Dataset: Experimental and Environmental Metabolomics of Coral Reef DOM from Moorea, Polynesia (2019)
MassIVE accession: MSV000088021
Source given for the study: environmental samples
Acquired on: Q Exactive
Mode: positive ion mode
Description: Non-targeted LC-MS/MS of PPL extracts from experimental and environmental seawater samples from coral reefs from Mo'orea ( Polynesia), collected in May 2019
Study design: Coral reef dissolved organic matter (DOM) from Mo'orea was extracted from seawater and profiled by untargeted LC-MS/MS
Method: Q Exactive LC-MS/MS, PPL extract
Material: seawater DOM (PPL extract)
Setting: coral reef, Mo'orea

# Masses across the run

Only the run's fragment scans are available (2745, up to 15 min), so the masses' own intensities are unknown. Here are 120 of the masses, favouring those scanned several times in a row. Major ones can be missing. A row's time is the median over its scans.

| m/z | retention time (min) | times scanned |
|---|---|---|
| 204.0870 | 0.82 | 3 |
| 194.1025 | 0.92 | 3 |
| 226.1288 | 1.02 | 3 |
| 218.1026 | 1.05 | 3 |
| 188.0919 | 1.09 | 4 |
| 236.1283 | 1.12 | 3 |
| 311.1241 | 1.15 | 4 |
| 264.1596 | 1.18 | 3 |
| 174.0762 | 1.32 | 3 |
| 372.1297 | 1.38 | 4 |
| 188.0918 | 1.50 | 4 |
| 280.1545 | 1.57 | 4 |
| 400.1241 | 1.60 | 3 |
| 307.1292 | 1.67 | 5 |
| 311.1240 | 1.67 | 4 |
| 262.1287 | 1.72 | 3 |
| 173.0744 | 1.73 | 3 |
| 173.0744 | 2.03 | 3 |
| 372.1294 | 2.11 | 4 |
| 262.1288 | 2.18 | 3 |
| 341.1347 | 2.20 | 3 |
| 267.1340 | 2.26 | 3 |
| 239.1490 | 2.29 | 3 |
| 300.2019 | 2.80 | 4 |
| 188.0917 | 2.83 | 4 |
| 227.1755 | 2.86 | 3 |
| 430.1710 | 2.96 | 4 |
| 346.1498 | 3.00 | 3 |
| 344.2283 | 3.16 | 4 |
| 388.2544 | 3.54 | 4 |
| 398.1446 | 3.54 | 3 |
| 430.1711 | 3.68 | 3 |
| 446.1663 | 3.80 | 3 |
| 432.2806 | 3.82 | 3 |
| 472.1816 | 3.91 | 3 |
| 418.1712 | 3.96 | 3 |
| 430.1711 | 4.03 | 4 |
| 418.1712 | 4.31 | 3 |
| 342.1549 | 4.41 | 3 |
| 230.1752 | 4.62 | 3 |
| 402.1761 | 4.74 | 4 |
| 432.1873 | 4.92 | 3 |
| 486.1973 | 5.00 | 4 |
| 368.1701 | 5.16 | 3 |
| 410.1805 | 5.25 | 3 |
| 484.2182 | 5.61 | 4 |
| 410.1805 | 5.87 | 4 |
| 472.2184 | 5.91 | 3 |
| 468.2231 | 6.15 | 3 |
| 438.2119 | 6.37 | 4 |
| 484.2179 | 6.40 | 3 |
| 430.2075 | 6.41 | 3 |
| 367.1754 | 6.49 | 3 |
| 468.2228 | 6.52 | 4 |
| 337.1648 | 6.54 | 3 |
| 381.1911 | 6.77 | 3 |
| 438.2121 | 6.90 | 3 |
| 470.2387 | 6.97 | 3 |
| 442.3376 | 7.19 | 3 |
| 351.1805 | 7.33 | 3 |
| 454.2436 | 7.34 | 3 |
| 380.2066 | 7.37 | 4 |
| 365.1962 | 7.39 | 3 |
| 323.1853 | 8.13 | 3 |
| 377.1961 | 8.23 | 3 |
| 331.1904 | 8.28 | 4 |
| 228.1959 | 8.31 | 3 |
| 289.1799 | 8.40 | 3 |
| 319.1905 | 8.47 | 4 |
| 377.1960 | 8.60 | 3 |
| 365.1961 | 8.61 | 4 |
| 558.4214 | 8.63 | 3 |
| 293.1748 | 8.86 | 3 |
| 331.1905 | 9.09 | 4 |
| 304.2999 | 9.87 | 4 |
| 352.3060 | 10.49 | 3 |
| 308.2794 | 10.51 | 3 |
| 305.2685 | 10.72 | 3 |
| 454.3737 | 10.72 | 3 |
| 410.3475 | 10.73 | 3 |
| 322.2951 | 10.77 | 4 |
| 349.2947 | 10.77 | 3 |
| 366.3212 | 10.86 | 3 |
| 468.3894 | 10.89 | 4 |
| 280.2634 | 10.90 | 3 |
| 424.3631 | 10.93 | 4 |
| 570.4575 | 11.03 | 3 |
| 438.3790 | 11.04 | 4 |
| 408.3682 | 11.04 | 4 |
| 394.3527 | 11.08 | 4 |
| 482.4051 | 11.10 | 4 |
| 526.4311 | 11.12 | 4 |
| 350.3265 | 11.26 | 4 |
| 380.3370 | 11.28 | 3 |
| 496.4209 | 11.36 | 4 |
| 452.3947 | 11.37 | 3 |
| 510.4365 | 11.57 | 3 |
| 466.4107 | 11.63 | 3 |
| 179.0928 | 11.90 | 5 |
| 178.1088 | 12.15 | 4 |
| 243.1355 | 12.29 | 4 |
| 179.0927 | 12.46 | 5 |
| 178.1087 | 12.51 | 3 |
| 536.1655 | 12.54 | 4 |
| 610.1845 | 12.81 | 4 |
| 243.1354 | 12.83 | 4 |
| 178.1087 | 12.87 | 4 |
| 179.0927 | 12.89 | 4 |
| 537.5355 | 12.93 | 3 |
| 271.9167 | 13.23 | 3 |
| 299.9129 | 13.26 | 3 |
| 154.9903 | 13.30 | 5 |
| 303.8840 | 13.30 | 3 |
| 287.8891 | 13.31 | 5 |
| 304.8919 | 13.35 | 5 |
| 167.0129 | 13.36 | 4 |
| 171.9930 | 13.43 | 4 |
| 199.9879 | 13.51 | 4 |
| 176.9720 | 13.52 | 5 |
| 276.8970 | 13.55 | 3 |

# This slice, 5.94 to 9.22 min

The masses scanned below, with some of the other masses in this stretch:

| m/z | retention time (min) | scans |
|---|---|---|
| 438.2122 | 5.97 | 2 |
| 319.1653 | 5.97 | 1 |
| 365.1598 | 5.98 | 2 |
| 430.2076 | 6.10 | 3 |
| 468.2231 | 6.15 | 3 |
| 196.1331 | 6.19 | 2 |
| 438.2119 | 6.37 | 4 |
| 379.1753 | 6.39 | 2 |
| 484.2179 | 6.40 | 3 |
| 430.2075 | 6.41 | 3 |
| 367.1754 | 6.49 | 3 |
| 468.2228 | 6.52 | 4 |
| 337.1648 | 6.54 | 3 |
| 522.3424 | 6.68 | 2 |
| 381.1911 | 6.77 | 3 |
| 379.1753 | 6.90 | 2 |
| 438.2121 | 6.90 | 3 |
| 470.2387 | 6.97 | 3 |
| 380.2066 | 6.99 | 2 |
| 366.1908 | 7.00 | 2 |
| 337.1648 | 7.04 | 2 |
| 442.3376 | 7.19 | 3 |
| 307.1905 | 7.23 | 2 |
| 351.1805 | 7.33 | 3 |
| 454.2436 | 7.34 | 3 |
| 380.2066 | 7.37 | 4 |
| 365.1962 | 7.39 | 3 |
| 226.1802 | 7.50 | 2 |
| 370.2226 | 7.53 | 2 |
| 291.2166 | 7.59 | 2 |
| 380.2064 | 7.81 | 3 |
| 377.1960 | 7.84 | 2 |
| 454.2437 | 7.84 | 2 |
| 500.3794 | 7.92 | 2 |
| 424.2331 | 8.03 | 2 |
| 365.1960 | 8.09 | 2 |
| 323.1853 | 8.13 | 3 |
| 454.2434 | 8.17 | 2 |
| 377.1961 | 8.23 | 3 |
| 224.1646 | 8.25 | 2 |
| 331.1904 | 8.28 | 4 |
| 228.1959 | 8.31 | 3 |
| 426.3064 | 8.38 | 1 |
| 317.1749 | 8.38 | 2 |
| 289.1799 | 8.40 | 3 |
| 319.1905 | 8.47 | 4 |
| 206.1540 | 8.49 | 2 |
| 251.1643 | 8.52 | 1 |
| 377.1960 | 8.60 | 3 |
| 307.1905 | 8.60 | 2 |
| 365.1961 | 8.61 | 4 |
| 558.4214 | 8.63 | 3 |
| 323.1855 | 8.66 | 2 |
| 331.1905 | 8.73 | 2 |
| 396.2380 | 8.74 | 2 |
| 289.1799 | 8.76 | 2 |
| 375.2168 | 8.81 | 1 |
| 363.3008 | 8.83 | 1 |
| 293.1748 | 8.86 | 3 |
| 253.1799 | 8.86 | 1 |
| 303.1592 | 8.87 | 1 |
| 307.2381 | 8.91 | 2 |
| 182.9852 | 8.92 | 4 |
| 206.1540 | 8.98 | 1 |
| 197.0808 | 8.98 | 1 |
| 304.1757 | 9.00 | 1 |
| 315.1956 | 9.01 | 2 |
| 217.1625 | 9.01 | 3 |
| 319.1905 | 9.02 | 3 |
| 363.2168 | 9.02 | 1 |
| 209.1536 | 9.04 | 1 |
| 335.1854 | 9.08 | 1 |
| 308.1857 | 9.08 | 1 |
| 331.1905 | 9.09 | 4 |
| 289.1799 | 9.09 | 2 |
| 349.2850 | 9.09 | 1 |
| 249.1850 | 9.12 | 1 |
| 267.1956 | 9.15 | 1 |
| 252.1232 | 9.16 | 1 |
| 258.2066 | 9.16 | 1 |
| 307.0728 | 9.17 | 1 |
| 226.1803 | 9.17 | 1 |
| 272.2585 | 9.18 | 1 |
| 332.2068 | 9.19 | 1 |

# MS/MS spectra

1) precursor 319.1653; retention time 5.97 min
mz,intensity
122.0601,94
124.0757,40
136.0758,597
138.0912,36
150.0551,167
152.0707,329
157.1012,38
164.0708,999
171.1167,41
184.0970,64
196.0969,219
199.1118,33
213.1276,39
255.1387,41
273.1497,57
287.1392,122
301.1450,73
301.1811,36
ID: Ion C17H23N2O4+, likely [M+H]+ of C17H22N2O4; structure open.
Annotated peaks:
  287.1392 C16H19N2O3+ loss of CH4O
  196.0969 C10H14NO3+ loss of C7H9NO
  184.0970 C9H14NO3+ loss of C8H9NO
  171.1167 C13H15+ loss of C4H8N2O4
  164.0708 C9H10NO2+ loss of C8H13NO2
  152.0707 C8H10NO2+ loss of C9H13NO2
  150.0551 C8H8NO2+ loss of C9H15NO2
  136.0758 C8H10NO+ loss of C9H13NO3
  122.0601 C7H8NO+ loss of C10H15NO3

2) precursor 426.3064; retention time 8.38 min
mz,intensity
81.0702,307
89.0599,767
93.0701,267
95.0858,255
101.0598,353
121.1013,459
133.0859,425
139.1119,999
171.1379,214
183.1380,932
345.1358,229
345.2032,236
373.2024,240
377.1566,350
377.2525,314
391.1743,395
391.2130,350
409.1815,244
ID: Ion C20H44NO8+, likely [M+NH4]+ of C20H40O8; structure open.
Annotated peaks:
  377.2525 C19H37O7+
  183.1380 C11H19O2+
  171.1379 C10H19O2+
  139.1119 C9H15O+
  133.0859 C6H13O3+
  121.1013 C9H13+
  101.0598 C5H9O2+
  95.0858 C7H11+
  93.0701 C7H9+
  89.0599 C4H9O2+
  81.0702 C6H9+

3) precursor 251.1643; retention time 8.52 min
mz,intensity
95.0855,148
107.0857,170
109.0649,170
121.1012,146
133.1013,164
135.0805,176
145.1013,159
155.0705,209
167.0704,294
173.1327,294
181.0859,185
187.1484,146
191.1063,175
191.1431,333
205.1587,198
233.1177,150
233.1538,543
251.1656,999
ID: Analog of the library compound (CC(C(=O)O)=C1CCC2(C)CCC(=O)C(C)C2C1=O); mass difference -13.9793, +H2 -O. That gives C15H22O3 ([M+H]+). The scaffold is a hypothesis.
Annotated peaks:
  251.1656 C15H23O3+ (precursor)
  233.1538 C15H21O2+ loss of H2O
  205.1587 C14H21O+ loss of CH2O2
  191.1431 C13H19O+ loss of C2H4O2
  191.1063 C12H15O2+ loss of C3H8O
  187.1484 C14H19+ loss of CH2O2 + H2O
  173.1327 C13H17+ loss of C2H6O3
  145.1013 C11H13+ loss of C4H10O3
  135.0805 C9H11O+ loss of C6H12O2
  133.1013 C10H13+ loss of C5H10O3
  121.1012 C9H13+ loss of C6H10O3
  109.0649 C7H9O+ loss of C8H14O2
  107.0857 C8H11+ loss of C7H12O3
  95.0855 C7H11+ loss of C8H12O3

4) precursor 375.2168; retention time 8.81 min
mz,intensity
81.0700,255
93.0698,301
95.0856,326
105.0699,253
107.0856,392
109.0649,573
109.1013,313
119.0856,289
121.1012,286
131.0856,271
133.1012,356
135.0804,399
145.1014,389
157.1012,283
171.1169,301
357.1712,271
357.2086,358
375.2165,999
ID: The ion is C22H31O5+.
Annotated peaks:
  375.2165 C22H31O5+ (precursor)
  171.1169 C13H15+
  157.1012 C12H13+
  145.1014 C11H13+
  135.0804 C9H11O+
  133.1012 C10H13+
  131.0856 C10H11+
  121.1012 C9H13+
  119.0856 C9H11+
  109.1013 C8H13+
  109.0649 C7H9O+
  107.0856 C8H11+
  105.0699 C8H9+
  95.0856 C7H11+
  93.0698 C7H9+
  81.0700 C6H9+

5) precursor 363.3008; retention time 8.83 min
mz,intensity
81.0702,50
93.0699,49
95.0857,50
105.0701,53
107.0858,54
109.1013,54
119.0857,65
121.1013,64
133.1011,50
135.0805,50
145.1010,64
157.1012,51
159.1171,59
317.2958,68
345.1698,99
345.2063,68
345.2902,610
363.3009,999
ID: Best formula C22H38N2O2 as [M+H]+; not identified further.
Annotated peaks:
  363.3009 C22H39N2O2+ (precursor)
  345.2902 C22H37N2O+ loss of H2O
  317.2958 C21H37N2+ loss of CH2O2
  159.1171 C12H15+
  157.1012 C12H13+
  145.1010 C11H13+
  135.0805 C9H11O+
  133.1011 C10H13+
  121.1013 C9H13+
  119.0857 C9H11+
  109.1013 C8H13+
  107.0858 C8H11+
  105.0701 C8H9+
  95.0857 C7H11+
  93.0699 C7H9+
  81.0702 C6H9+

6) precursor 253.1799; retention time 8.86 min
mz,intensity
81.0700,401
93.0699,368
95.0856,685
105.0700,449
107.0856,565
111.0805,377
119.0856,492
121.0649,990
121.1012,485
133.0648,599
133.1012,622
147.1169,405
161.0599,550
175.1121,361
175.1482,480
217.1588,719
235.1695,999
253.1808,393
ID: Ion C15H25O3+, likely [M+H]+ of C15H24O3; structure open.
Annotated peaks:
  253.1808 C15H25O3+ (precursor)
  235.1695 C15H23O2+ loss of H2O
  217.1588 C15H21O+ loss of 2 H2O
  175.1482 C13H19+ loss of C2H6O3
  175.1121 C12H15O+
  147.1169 C11H15+ loss of C4H10O3
  133.1012 C10H13+ loss of C5H12O3
  133.0648 C9H9O+
  121.1012 C9H13+ loss of C6H12O3
  121.0649 C8H9O+ loss of C7H16O2
  119.0856 C9H11+ loss of C6H14O3
  111.0805 C7H11O+ loss of C8H14O2
  107.0856 C8H11+ loss of C7H14O3
  105.0700 C8H9+ loss of C7H16O3
  95.0856 C7H11+ loss of C8H14O3
  93.0699 C7H9+ loss of C8H16O3
  81.0700 C6H9+ loss of C9H16O3

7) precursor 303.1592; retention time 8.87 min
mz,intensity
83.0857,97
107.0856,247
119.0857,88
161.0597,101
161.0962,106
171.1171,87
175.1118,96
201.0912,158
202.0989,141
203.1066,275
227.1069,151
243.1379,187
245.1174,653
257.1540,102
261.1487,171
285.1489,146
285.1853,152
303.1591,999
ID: The ion is C18H23O4+.
Annotated peaks:
  303.1591 C18H23O4+ (precursor)
  285.1489 C18H21O3+ loss of H2O
  261.1487 C16H21O3+ loss of C2H2O
  257.1540 C17H21O2+ loss of CH2O2
  245.1174 C15H17O3+ loss of C3H6O
  243.1379 C16H19O2+ loss of C2H4O2
  227.1069 C15H15O2+ loss of C3H8O2
  203.1066 C13H15O2+ loss of C5H8O2
  202.0989 C13H14O2+•
  201.0912 C13H13O2+ loss of C5H10O2
  175.1118 C12H15O+ loss of C6H8O3
  171.1171 C13H15+ loss of C5H8O4
  161.0962 C11H13O+ loss of C7H10O3
  161.0597 C10H9O2+ loss of C8H14O2
  119.0857 C9H11+ loss of C9H12O4
  107.0856 C8H11+ loss of C10H12O4
  83.0857 C6H11+

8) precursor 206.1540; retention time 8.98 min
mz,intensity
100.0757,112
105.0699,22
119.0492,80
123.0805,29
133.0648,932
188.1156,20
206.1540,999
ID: Ion C13H20NO+, likely [M+H]+ of C13H19NO; structure open. Likely class: Benzene and substituted derivatives.
Annotated peaks:
  206.1540 C13H20NO+ (precursor)
  133.0648 C9H9O+ loss of C4H11N
  119.0492 C8H7O+ loss of C5H13N
  100.0757 C5H10NO+ loss of C8H10

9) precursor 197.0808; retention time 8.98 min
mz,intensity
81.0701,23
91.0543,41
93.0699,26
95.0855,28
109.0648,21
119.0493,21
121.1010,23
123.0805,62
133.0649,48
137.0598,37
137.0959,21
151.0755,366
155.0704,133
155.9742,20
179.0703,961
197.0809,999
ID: [M+H]+ of Xanthoxylin (C10H12O4); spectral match. COc1cc(O)c(C(C)=O)c(OC)c1. Compound class: Organic oxygen compounds > Organooxygen compounds.
Annotated peaks:
  197.0809 C10H13O4+ (precursor)
  179.0703 C10H11O3+ loss of H2O
  155.0704 C8H11O3+ loss of C2H2O
  151.0755 C9H11O2+ loss of CH2O2
  137.0598 C8H9O2+ loss of C2H4O2
  133.0649 C9H9O+ loss of CH2O2 + H2O
  123.0805 C8H11O+ loss of C2H2O3
  119.0493 C8H7O+ loss of C2H6O3
  109.0648 C7H9O+ loss of C3H4O3
  93.0699 C7H9+ loss of C3H4O4
  91.0543 C7H7+ loss of C3H6O4

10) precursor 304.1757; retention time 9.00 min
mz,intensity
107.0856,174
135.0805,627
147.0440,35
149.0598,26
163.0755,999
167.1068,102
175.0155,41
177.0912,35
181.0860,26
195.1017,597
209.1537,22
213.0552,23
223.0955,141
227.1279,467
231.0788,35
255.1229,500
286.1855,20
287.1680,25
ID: Ion C14H26NO6+, likely [M+NH4]+ of C14H22O6; structure open.
Annotated peaks:
  255.1229 C13H19O5+
  227.1279 C12H19O4+ loss of C2H7NO2
  195.1017 C11H15O3+
  167.1068 C10H15O2+ loss of C4H11NO4
  163.0755 C10H11O2+
  135.0805 C9H11O+
  107.0856 C8H11+ loss of C6H15NO6

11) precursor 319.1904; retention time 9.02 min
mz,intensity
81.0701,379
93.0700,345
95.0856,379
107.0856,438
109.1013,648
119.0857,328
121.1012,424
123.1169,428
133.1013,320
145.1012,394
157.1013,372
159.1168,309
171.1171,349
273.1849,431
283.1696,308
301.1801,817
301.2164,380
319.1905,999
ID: The ion is C19H27O4+.
Annotated peaks:
  319.1905 C19H27O4+ (precursor)
  301.1801 C19H25O3+ loss of H2O
  283.1696 C19H23O2+ loss of 2 H2O
  273.1849 C18H25O2+ loss of CH2O2
  171.1171 C13H15+ loss of C6H12O4
  159.1168 C12H15+ loss of C7H12O4
  157.1013 C12H13+ loss of C7H14O4
  145.1012 C11H13+ loss of C8H14O4
  133.1013 C10H13+ loss of C9H14O4
  123.1169 C9H15+ loss of C10H12O4
  121.1012 C9H13+ loss of C10H14O4
  119.0857 C9H11+
  109.1013 C8H13+
  107.0856 C8H11+
  95.0856 C7H11+
  93.0700 C7H9+
  81.0701 C6H9+

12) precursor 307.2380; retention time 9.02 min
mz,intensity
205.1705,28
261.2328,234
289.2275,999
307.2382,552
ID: The ion is C18H31N2O2+.
Annotated peaks:
  307.2382 C18H31N2O2+ (precursor)
  289.2275 C18H29N2O+ loss of H2O
  261.2328 C17H29N2+ loss of CH2O2

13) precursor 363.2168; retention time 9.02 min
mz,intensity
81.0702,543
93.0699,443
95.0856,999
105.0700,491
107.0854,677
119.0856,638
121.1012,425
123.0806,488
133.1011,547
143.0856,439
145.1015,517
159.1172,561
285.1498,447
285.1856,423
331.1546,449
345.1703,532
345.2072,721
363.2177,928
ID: The ion is C21H31O5+.
Annotated peaks:
  363.2177 C21H31O5+ (precursor)
  345.2072 C21H29O4+ loss of H2O
  285.1856 C19H25O2+ loss of C2H6O3
  159.1172 C12H15+
  145.1015 C11H13+
  143.0856 C11H11+
  133.1011 C10H13+
  123.0806 C8H11O+
  121.1012 C9H13+
  119.0856 C9H11+
  107.0854 C8H11+
  105.0700 C8H9+
  95.0856 C7H11+
  93.0699 C7H9+
  81.0702 C6H9+

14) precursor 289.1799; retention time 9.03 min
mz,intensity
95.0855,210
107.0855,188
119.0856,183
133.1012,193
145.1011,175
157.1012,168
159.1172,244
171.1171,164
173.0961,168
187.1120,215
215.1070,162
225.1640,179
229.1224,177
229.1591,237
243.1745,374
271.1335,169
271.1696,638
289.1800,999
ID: The ion is C18H25O3+.
Annotated peaks:
  289.1800 C18H25O3+ (precursor)
  271.1696 C18H23O2+ loss of H2O
  243.1745 C17H23O+ loss of CH2O2
  229.1591 C16H21O+ loss of C2H4O2
  229.1224 C15H17O2+ loss of C3H8O
  225.1640 C17H21+ loss of CH2O2 + H2O
  215.1070 C14H15O2+ loss of C4H10O
  187.1120 C13H15O+ loss of C5H10O2
  173.0961 C12H13O+ loss of C6H12O2
  171.1171 C13H15+ loss of C5H10O3
  159.1172 C12H15+ loss of C6H10O3
  157.1012 C12H13+ loss of C6H12O3
  145.1011 C11H13+ loss of C7H12O3
  133.1012 C10H13+ loss of C8H12O3
  119.0856 C9H11+ loss of C9H14O3
  107.0855 C8H11+ loss of C10H14O3
  95.0855 C7H11+ loss of C11H14O3

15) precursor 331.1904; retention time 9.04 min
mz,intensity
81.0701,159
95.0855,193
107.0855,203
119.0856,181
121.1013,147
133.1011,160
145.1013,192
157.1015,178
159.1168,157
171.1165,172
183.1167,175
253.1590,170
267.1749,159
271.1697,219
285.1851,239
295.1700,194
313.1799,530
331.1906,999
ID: The ion is C20H27O4+.
Annotated peaks:
  331.1906 C20H27O4+ (precursor)
  313.1799 C20H25O3+ loss of H2O
  295.1700 C20H23O2+ loss of 2 H2O
  285.1851 C19H25O2+ loss of CH2O2
  271.1697 C18H23O2+ loss of C2H4O2
  267.1749 C19H23O+ loss of CH2O2 + H2O
  253.1590 C18H21O+ loss of C2H6O3
  183.1167 C14H15+ loss of C6H12O4
  171.1165 C13H15+ loss of C7H12O4
  159.1168 C12H15+ loss of C8H12O4
  157.1015 C12H13+ loss of C8H14O4
  145.1013 C11H13+ loss of C9H14O4
  133.1011 C10H13+ loss of C10H14O4
  121.1013 C9H13+
  119.0856 C9H11+
  107.0855 C8H11+
  95.0855 C7H11+
  81.0701 C6H9+

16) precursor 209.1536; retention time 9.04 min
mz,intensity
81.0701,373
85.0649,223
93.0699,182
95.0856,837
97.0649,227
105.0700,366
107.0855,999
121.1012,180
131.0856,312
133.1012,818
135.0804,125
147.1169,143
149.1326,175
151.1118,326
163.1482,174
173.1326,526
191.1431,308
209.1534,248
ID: The ion is C13H21O2+.
Annotated peaks:
  209.1534 C13H21O2+ (precursor)
  191.1431 C13H19O+ loss of H2O
  173.1326 C13H17+ loss of 2 H2O
  163.1482 C12H19+ loss of CH2O2
  151.1118 C10H15O+ loss of C3H6O
  149.1326 C11H17+ loss of C2H4O2
  147.1169 C11H15+ loss of C2H6O2
  135.0804 C9H11O+ loss of C4H10O
  133.1012 C10H13+ loss of C3H8O2
  131.0856 C10H11+
  121.1012 C9H13+ loss of C4H8O2
  107.0855 C8H11+ loss of C5H10O2
  105.0700 C8H9+ loss of C5H12O2
  97.0649 C6H9O+ loss of C7H12O
  95.0856 C7H11+ loss of C6H10O2
  93.0699 C7H9+ loss of C6H12O2
  85.0649 C5H9O+ loss of C8H12O
  81.0701 C6H9+ loss of C7H12O2

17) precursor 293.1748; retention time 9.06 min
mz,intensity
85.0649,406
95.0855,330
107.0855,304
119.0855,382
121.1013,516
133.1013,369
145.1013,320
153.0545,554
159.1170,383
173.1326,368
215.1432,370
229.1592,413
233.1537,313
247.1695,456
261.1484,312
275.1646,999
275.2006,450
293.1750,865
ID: The ion is C17H25O4+.
Annotated peaks:
  293.1750 C17H25O4+ (precursor)
  275.1646 C17H23O3+ loss of H2O
  261.1484 C16H21O3+ loss of CH4O
  247.1695 C16H23O2+ loss of CH2O2
  233.1537 C15H21O2+ loss of C2H4O2
  229.1592 C16H21O+ loss of CH2O2 + H2O
  215.1432 C15H19O+ loss of C2H6O3
  173.1326 C13H17+ loss of C4H8O4
  159.1170 C12H15+ loss of C5H10O4
  153.0545 C8H9O3+ loss of C9H16O
  145.1013 C11H13+ loss of C6H12O4
  133.1013 C10H13+ loss of C7H12O4
  121.1013 C9H13+ loss of C8H12O4
  119.0855 C9H11+ loss of C8H14O4
  107.0855 C8H11+ loss of C9H14O4
  95.0855 C7H11+ loss of C10H14O4
  85.0649 C5H9O+

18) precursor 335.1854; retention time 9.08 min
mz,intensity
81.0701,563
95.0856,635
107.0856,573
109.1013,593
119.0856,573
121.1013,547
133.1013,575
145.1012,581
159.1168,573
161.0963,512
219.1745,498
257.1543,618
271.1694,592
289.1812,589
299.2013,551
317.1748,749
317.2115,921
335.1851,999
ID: The ion is C19H27O5+.
Annotated peaks:
  335.1851 C19H27O5+ (precursor)
  317.1748 C19H25O4+ loss of H2O
  271.1694 C18H23O2+ loss of CH2O2 + H2O
  257.1543 C17H21O2+ loss of C2H6O3
  219.1745 C15H23O+ loss of C4H4O4
  161.0963 C11H13O+ loss of C8H14O4
  159.1168 C12H15+ loss of C7H12O5
  145.1012 C11H13+ loss of C8H14O5
  133.1013 C10H13+
  121.1013 C9H13+
  119.0856 C9H11+
  109.1013 C8H13+
  107.0856 C8H11+
  95.0856 C7H11+
  81.0701 C6H9+

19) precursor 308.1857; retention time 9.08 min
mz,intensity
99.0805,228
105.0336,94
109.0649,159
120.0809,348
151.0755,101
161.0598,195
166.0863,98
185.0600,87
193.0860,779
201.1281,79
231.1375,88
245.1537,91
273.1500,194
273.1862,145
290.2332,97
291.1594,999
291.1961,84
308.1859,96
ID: The ion is C17H26NO4+.
Annotated peaks:
  308.1859 C17H26NO4+ (precursor)
  291.1594 C17H23O4+ loss of NH3
  245.1537 C16H21O2+ loss of CH5NO2
  231.1375 C15H19O2+ loss of C2H7NO2
  201.1281 C14H17O+ loss of C3H9NO3
  193.0860 C11H13O3+ loss of C6H13NO
  166.0863 C9H12NO2+ loss of C8H14O2
  161.0598 C10H9O2+ loss of C7H17NO2
  151.0755 C9H11O2+ loss of C8H15NO2
  109.0649 C7H9O+ loss of C10H17NO3
  105.0336 C7H5O+
  99.0805 C6H11O+

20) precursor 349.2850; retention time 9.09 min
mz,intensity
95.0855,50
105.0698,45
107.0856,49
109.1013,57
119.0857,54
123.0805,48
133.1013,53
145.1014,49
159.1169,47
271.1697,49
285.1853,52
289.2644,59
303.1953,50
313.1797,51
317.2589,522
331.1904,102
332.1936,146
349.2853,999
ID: Ion formula probably C21H37N2O2+.
Annotated peaks:
  349.2853 C21H37N2O2+ (precursor)
  317.2589 C20H33N2O+ loss of CH4O
  289.2644 C19H33N2+ loss of C2H4O2
  159.1169 C12H15+ loss of C9H22N2O2
  145.1014 C11H13+
  133.1013 C10H13+
  123.0805 C8H11O+
  119.0857 C9H11+
  109.1013 C8H13+
  107.0856 C8H11+
  105.0698 C8H9+
  95.0855 C7H11+

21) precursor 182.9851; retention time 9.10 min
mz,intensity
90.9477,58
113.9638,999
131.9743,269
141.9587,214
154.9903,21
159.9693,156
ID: Likely inorganic or metal-containing ion.

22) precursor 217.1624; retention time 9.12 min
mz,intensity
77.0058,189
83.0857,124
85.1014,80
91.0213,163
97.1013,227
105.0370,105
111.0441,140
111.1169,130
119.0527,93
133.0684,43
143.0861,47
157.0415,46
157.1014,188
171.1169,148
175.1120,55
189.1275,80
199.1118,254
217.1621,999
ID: Ion formula probably C12H25OS+. This scan alone may not settle the call.

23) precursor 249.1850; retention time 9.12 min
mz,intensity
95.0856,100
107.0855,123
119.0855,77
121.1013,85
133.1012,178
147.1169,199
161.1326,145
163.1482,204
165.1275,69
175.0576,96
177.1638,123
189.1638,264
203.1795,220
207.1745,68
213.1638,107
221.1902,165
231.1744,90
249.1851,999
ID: The ion is C16H25O2+.
Annotated peaks:
  249.1851 C16H25O2+ (precursor)
  231.1744 C16H23O+ loss of H2O
  221.1902 C15H25O+ loss of CO
  213.1638 C16H21+ loss of 2 H2O
  207.1745 C14H23O+ loss of C2H2O
  203.1795 C15H23+ loss of CH2O2
  189.1638 C14H21+ loss of C2H4O2
  177.1638 C13H21+ loss of C3H4O2
  165.1275 C11H17O+ loss of C5H8O
  163.1482 C12H19+ loss of C4H6O2
  161.1326 C12H17+ loss of C4H8O2
  147.1169 C11H15+ loss of C5H10O2
  133.1012 C10H13+ loss of C6H12O2
  121.1013 C9H13+ loss of C7H12O2
  119.0855 C9H11+ loss of C7H14O2
  107.0855 C8H11+ loss of C8H14O2
  95.0856 C7H11+ loss of C9H14O2

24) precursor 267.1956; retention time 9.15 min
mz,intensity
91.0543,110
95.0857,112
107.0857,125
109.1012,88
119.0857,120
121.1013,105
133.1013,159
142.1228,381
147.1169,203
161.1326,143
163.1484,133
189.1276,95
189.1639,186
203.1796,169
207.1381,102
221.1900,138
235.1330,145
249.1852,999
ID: Ion C16H27O3+, likely [M+H]+ of C16H26O3; structure open.
Annotated peaks:
  249.1852 C16H25O2+ loss of H2O
  221.1900 C15H25O+ loss of CH2O2
  207.1381 C13H19O2+ loss of C3H8O
  203.1796 C15H23+ loss of CH2O2 + H2O
  189.1639 C14H21+ loss of C2H6O3
  189.1276 C13H17O+
  163.1484 C12H19+ loss of C4H8O3
  161.1326 C12H17+ loss of C4H10O3
  147.1169 C11H15+ loss of C5H12O3
  133.1013 C10H13+ loss of C6H14O3
  121.1013 C9H13+ loss of C7H14O3
  119.0857 C9H11+ loss of C7H16O3
  109.1012 C8H13+ loss of C8H14O3
  107.0857 C8H11+ loss of C8H16O3
  95.0857 C7H11+ loss of C9H16O3
  91.0543 C7H7+ loss of C9H20O3

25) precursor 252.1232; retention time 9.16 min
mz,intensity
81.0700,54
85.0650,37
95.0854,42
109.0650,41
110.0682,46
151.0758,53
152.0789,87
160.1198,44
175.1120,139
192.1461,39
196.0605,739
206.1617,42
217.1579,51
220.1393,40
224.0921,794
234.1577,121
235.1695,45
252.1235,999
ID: Tentatively CCOC(=O)c1cc(C(=O)OCC)c(C)nc1C (C13H17NO4, [M+H]+). Likely class: Pyridines and derivatives.
Chance of each structure for C13H17NO4 [M+H]+:
  CCOC(=O)c1cc(C(=O)OCC)c(C)nc1C: 66%
  diethyl 2-ethylpyridine-3,5-dicarboxylate, CCOC(=O)c1cnc(CC)c(C(=O)OCC)c1: 8%
  something else: 26%
Annotated peaks:
  252.1235 C13H18NO4+ (precursor)
  224.0921 C11H14NO4+ loss of C2H4
  196.0605 C9H10NO4+ loss of C4H8
  175.1120 C12H15O+ loss of CH3NO3
  151.0758 C9H11O2+ loss of C4H7NO2
  109.0650 C7H9O+ loss of C6H9NO3
  95.0854 C7H11+ loss of C6H7NO4
  85.0650 C5H9O+ loss of C8H9NO3
  81.0700 C6H9+ loss of C7H9NO4

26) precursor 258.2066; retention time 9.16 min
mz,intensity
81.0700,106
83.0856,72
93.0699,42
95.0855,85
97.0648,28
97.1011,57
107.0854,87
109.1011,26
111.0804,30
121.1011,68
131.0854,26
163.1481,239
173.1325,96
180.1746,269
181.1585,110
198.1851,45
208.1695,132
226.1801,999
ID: Ion C14H28NO3+, likely [M+H]+ of C14H27NO3; structure open. Likely class: Fatty Acyls.
Chance of each structure for C14H27NO3 [M+H]+:
  COC(=O)CCCCCCCCCCCC(N)=O (in silico): 9%
  14-amino-14-oxotetradecanoic acid, NC(=O)CCCCCCCCCCCCC(=O)O (in silico): 3%
  something else: 88%
Annotated peaks:
  226.1801 C13H24NO2+ loss of CH4O
  208.1695 C13H22NO+
  198.1851 C12H24NO+ loss of C2H4O2
  181.1585 C12H21O+ loss of C2H7NO2
  180.1746 C12H22N+ loss of C2H6O3
  173.1325 C13H17+
  163.1481 C12H19+
  121.1011 C9H13+
  107.0854 C8H11+
  97.1011 C7H13+ loss of C7H15NO3
  95.0855 C7H11+ loss of C7H17NO3
  93.0699 C7H9+
  83.0856 C6H11+ loss of C8H17NO3
  81.0700 C6H9+ loss of C8H19NO3

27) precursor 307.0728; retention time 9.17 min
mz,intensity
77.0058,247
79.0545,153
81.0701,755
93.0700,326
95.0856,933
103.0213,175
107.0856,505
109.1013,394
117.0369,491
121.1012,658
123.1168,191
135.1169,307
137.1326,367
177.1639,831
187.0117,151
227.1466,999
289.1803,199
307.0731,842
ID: Small ions: 121.1012 C9H13+, 109.1013 C8H13+, 107.0856 C8H11+, 95.0856 C7H11+, 93.0700 C7H9+, 81.0701 C6H9+, 79.0545 C6H7+.

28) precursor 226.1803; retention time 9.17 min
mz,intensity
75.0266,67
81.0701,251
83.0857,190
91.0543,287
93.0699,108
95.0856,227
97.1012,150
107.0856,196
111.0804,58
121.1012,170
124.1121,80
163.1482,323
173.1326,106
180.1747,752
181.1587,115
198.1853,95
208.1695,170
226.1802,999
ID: Level 3: related to the [M+H-H2O]+ ion of Brassylic acid, O=C(O)CCCCCCCCCCCC(=O)O, with +HN -O (-0.9840 Da). That gives C13H24NO2+. The link is tentative.
Annotated peaks:
  226.1802 C13H24NO2+ (precursor)
  208.1695 C13H22NO+ loss of H2O
  181.1587 C12H21O+ loss of CH3NO
  180.1747 C12H22N+ loss of CH2O2
  173.1326 C13H17+ loss of 2 H2O + NH3
  163.1482 C12H19+ loss of CH5NO2
  124.1121 C8H14N+ loss of C5H10O2
  121.1012 C9H13+ loss of C4H11NO2
  111.0804 C7H11O+ loss of C6H13NO
  107.0856 C8H11+ loss of C5H13NO2
  97.1012 C7H13+ loss of C6H11NO2
  95.0856 C7H11+ loss of C6H13NO2
  93.0699 C7H9+ loss of C6H15NO2
  91.0543 C7H7+
  83.0857 C6H11+ loss of C7H13NO2
  81.0701 C6H9+ loss of C7H15NO2

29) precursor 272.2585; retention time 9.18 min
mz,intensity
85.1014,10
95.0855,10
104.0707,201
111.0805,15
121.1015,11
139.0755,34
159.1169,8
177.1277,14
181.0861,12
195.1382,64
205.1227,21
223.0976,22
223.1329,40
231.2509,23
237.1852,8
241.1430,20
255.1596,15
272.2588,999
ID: Ion C16H34NO2+, likely [M+H]+ of C16H33NO2; structure open.

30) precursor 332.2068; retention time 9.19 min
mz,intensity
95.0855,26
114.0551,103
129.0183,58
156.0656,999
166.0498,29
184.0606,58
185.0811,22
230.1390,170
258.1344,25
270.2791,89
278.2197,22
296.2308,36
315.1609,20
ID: Ion C16H30NO6+, likely [M+H]+ of C16H29NO6; structure open.
Annotated peaks:
  230.1390 C11H20NO4+ loss of C5H10O2
  156.0656 C7H10NO3+ loss of C9H20O3
  129.0183 C5H5O4+
  114.0551 C5H8NO2+

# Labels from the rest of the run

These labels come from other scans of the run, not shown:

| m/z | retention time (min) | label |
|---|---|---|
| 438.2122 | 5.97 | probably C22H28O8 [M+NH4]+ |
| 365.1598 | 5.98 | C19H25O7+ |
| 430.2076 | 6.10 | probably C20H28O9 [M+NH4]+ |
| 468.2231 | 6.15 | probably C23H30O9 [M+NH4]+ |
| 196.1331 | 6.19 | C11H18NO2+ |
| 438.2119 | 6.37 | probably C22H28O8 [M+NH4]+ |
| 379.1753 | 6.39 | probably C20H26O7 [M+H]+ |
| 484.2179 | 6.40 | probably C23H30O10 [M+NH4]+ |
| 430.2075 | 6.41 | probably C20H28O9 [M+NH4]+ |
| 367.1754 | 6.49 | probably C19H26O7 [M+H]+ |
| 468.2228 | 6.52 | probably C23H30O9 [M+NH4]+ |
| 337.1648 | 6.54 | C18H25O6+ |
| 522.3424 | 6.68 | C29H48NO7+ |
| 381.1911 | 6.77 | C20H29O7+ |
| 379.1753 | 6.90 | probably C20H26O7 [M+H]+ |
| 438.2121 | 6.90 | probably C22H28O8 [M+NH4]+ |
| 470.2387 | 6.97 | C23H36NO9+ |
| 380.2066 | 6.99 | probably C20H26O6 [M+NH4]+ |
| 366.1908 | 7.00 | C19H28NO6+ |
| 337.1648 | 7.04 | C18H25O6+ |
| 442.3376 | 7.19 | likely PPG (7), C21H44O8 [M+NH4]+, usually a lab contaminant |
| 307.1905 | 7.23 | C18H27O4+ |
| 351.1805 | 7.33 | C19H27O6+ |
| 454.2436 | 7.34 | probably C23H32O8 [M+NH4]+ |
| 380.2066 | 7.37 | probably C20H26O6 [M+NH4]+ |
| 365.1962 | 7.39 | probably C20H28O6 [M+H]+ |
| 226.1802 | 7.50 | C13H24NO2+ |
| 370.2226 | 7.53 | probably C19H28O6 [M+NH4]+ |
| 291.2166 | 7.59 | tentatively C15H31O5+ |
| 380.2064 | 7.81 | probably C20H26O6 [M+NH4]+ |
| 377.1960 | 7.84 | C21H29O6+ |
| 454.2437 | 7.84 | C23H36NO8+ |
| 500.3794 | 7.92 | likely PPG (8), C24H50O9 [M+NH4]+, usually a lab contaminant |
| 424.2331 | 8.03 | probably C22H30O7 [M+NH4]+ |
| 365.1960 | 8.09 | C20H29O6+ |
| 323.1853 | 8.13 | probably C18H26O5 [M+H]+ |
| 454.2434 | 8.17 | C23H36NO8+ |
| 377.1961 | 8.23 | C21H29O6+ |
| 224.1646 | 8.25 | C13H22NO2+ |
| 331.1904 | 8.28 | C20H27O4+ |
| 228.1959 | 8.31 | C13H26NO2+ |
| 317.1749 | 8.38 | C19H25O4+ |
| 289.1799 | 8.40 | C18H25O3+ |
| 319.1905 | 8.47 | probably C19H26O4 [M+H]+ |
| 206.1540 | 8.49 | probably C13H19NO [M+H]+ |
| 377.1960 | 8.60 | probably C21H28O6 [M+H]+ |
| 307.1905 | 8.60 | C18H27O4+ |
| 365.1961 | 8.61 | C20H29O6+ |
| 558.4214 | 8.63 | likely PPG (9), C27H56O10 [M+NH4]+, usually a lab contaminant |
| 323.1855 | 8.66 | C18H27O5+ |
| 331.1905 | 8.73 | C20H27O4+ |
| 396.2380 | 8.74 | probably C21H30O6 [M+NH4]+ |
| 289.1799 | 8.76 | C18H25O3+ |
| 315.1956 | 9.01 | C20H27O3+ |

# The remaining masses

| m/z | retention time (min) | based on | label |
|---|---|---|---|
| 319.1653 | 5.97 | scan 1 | probably C17H22N2O4 [M+H]+ |
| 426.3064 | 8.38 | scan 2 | probably C20H40O8 [M+NH4]+ |
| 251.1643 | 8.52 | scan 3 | probably C15H22O3 [M+H]+ |
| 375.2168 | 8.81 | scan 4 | C22H31O5+ |
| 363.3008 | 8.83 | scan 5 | probably C22H38N2O2 [M+H]+ |
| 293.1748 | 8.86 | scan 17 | C17H25O4+ |
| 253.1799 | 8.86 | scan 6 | probably C15H24O3 [M+H]+ |
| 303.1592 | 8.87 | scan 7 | C18H23O4+ |
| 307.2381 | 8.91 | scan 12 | C18H31N2O2+ |
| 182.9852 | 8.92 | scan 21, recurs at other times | probably an inorganic or metal-containing ion (perhaps background, or a peak's tail) |
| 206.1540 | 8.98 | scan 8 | probably C13H19NO [M+H]+ |
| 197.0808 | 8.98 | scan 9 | putatively Xanthoxylin, C10H12O4 [M+H]+ |
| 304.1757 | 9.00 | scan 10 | probably C14H22O6 [M+NH4]+ |
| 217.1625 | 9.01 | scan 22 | tentatively C12H25OS+ |
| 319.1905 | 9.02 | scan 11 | C19H27O4+ |
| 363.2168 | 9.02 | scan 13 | C21H31O5+ |
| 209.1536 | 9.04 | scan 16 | C13H21O2+ |
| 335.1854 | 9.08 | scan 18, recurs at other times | C19H27O5+ (perhaps background, or a peak's tail) |
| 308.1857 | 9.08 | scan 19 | C17H26NO4+ |
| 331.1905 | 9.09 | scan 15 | C20H27O4+ |
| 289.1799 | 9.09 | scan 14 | C18H25O3+ |
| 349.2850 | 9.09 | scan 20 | tentatively C21H37N2O2+ |
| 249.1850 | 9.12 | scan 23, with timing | probably [M+H-H2O]+ of the molecule that gives 267.1956 (C16H26O3) |
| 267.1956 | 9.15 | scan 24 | probably C16H26O3 [M+H]+ |
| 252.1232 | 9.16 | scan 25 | tentatively CCOC(=O)c1cc(C(=O)OCC)c(C)nc1C, C13H17NO4 [M+H]+ |
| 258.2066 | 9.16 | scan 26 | probably C14H27NO3 [M+H]+ |
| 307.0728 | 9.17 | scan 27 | no label |
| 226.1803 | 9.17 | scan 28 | C13H24NO2+ |
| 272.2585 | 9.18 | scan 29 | probably C16H33NO2 [M+H]+ |
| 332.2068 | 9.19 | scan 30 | probably C16H29NO6 [M+H]+ |

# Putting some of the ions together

- At 9.15 min, 2 masses probably come from one molecule, C16H26O3: 267.1956 [M+H]+ and 249.1850 [M+H-H2O]+.